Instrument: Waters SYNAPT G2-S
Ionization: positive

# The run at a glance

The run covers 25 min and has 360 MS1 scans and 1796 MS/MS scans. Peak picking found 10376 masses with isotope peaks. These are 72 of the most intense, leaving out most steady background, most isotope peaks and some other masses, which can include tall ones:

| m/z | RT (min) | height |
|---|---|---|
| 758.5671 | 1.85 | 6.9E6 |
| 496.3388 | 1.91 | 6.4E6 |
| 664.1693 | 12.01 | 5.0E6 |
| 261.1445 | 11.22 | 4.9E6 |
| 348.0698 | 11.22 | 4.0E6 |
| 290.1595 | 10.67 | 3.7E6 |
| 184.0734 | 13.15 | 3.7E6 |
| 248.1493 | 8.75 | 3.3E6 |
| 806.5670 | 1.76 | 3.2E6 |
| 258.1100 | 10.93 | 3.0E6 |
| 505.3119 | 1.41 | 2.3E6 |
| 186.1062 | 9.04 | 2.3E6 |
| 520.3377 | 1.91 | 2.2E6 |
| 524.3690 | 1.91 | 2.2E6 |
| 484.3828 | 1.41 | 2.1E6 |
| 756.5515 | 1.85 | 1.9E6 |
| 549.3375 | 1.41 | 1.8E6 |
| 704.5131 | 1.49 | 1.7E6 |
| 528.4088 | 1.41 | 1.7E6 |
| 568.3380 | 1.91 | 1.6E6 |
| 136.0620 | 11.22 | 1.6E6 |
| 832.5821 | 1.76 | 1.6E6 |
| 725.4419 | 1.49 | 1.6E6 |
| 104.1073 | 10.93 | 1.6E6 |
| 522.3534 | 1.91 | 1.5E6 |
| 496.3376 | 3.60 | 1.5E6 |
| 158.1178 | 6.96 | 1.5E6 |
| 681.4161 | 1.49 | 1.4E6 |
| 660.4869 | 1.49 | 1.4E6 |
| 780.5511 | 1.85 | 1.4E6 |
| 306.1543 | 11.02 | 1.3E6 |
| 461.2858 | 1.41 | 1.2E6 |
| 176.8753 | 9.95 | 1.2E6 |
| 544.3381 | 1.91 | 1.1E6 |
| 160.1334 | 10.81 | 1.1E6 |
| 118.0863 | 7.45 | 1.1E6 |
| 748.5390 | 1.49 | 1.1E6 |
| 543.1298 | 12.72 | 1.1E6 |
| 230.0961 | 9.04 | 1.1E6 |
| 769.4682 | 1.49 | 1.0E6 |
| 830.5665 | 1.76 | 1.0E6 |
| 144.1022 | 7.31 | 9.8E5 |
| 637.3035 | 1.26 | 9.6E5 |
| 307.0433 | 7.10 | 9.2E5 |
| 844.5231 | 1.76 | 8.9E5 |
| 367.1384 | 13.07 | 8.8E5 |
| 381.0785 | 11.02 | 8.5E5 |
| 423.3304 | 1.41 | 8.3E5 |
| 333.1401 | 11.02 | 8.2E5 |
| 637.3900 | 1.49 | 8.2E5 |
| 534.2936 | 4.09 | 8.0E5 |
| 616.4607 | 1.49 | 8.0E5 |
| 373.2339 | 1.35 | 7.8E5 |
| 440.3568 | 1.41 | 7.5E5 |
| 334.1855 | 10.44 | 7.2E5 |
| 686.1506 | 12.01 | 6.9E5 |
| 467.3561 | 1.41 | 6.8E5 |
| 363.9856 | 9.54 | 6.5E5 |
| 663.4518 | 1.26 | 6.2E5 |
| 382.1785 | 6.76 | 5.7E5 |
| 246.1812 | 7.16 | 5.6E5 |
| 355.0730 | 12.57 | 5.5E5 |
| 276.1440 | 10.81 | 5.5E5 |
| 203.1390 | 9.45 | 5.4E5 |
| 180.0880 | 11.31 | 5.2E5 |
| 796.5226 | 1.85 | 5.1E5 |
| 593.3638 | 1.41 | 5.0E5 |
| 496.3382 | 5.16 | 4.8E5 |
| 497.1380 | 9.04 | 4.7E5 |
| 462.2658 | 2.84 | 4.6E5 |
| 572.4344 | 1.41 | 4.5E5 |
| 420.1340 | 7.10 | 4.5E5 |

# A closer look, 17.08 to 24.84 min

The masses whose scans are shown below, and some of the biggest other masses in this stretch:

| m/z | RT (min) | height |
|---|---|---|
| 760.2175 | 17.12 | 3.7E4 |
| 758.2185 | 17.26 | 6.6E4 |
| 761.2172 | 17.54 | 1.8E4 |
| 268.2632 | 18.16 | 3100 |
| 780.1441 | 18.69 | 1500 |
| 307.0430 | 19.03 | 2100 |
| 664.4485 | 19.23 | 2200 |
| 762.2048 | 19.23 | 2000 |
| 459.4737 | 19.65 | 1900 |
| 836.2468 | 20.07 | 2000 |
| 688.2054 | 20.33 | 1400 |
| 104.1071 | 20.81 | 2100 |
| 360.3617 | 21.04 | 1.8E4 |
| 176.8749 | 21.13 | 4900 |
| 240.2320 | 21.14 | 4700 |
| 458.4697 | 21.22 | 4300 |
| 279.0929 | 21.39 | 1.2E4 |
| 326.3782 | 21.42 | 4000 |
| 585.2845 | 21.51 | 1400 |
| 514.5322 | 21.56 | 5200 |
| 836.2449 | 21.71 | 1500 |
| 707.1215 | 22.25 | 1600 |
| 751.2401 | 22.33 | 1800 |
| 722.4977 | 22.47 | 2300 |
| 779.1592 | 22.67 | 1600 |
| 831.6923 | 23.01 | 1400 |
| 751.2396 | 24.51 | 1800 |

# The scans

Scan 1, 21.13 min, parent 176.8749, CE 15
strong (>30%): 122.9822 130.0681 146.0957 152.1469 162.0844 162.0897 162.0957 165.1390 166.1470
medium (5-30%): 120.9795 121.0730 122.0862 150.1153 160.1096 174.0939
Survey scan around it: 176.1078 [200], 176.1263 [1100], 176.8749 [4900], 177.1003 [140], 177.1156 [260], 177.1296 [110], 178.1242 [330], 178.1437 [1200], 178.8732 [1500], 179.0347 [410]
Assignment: Unknown.

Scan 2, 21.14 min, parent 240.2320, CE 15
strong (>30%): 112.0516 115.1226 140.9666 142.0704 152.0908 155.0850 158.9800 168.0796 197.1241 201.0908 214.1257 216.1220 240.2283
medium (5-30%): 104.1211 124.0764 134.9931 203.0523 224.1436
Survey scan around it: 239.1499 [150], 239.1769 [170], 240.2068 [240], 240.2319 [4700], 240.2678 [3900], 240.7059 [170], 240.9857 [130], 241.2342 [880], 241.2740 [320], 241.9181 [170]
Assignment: Composition C15H30NO+; not identified further. This scan alone may not settle the call. Some main peaks are unassigned, so the spectrum may be mixed. The spectrum may be mixed.

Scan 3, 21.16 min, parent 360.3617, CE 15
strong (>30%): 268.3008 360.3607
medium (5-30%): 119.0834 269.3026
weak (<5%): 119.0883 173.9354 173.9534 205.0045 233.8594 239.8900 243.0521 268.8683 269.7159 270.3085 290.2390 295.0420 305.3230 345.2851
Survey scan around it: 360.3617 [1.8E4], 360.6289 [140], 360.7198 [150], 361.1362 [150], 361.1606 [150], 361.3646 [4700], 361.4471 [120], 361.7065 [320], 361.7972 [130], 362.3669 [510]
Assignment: Tentatively Cetalkonium, CCCCCCCCCCCCCCCC[N+](C)(C)Cc1ccccc1 or a related isomer (C25H46N, [M]+). Confidence 0.58.

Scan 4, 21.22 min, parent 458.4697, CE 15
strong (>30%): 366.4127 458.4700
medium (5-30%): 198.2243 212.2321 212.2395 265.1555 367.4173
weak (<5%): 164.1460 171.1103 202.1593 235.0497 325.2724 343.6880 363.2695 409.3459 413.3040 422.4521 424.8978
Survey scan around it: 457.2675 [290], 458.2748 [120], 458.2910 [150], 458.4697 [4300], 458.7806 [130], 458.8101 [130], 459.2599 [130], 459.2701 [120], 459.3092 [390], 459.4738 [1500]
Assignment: Tentative composition C32H60N+. This scan alone may not settle the call.

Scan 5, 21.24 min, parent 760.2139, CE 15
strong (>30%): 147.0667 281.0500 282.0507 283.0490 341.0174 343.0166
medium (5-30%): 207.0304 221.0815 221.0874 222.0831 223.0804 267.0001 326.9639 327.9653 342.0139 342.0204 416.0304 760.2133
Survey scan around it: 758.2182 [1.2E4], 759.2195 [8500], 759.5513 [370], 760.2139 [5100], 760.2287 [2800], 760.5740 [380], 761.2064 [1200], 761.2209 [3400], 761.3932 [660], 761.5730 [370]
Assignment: Reads as siloxane background ion. Confidence 0.95. The spectrum may be mixed.

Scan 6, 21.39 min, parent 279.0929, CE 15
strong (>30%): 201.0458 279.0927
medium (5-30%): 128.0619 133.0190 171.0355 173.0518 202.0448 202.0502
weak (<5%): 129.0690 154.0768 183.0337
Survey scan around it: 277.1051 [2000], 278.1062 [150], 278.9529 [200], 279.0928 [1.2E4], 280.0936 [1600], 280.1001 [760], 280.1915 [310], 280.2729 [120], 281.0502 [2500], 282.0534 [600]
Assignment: Precursor loses C6H6 to 201.0458. [M+H]+ of C18H15OP; best candidate, uncertain: Triphenylphosphine oxide, O=P(c1ccccc1)(c1ccccc1)c1ccccc1. This scan alone may not settle the call. Confidence 0.70.
Possible structures for C18H15OP [M+H]+ (probability): Triphenylphosphine oxide, O=P(c1ccccc1)(c1ccccc1)c1ccccc1: 70% | none of these: 30%

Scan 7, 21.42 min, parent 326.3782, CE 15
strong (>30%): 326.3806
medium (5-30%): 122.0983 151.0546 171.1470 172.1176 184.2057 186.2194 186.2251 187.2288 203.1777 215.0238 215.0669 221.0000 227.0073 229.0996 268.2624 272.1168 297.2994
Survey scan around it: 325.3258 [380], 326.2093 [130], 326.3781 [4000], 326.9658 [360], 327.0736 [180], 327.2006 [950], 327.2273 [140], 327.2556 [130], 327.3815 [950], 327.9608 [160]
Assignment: Tentative composition C22H48N+. This scan alone may not settle the call.

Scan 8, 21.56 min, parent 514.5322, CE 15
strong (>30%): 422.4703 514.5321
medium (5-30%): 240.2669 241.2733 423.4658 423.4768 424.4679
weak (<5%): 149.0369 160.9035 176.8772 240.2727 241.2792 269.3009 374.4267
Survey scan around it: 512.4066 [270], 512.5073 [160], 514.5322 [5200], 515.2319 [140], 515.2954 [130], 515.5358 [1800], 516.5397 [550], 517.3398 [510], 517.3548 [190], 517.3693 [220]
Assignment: Tentative composition C36H68N+. Confidence 0.82. Class: Benzene and substituted derivatives.
Possible structures for C36H68N [M]+ (probability): benzyl-methyl-di(tetradecyl)azanium, CCCCCCCCCCCCCC[N+](C)(CCCCCCCCCCCCCC)Cc1ccccc1: 31% | none of these: 69%

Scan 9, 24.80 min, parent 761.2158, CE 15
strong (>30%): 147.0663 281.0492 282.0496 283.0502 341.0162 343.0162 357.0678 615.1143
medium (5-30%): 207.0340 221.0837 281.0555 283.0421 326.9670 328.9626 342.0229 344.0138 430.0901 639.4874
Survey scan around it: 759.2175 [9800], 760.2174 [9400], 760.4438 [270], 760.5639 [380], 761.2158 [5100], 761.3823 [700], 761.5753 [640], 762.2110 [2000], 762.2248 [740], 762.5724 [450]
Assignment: Reads as siloxane background ion. This scan alone may not settle the call. Confidence 0.93. The spectrum may be mixed.

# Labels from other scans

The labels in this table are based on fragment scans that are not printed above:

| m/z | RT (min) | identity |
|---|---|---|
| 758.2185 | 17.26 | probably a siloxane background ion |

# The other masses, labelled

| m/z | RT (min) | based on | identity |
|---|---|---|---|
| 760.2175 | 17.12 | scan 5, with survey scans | probably an isotope peak of 758.2185 |
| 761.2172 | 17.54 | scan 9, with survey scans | probably an isotope peak of 758.2185 |
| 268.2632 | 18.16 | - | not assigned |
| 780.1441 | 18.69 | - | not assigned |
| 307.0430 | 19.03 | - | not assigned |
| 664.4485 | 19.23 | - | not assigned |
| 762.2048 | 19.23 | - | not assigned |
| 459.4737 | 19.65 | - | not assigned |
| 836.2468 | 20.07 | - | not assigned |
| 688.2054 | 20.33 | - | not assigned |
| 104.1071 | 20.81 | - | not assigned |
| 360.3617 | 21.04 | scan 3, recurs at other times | tentatively Cetalkonium or an isomer, C25H46N [M]+, usually a lab contaminant (perhaps background, or a peak's tail) |
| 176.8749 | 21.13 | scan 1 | not assigned |
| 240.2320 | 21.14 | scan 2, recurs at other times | probably C15H30NO+ (the spectrum may be mixed) (perhaps background, or a peak's tail) |
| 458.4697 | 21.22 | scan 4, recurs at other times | tentatively C32H60N+ (perhaps background, or a peak's tail) |
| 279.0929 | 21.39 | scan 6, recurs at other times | tentatively Triphenylphosphine oxide, C18H15OP [M+H]+, usually a lab contaminant (perhaps background, or a peak's tail) |
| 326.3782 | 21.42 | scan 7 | tentatively C22H48N+ |
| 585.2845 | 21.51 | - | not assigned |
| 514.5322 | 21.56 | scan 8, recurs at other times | tentatively C36H68N+ (perhaps background, or a peak's tail) |
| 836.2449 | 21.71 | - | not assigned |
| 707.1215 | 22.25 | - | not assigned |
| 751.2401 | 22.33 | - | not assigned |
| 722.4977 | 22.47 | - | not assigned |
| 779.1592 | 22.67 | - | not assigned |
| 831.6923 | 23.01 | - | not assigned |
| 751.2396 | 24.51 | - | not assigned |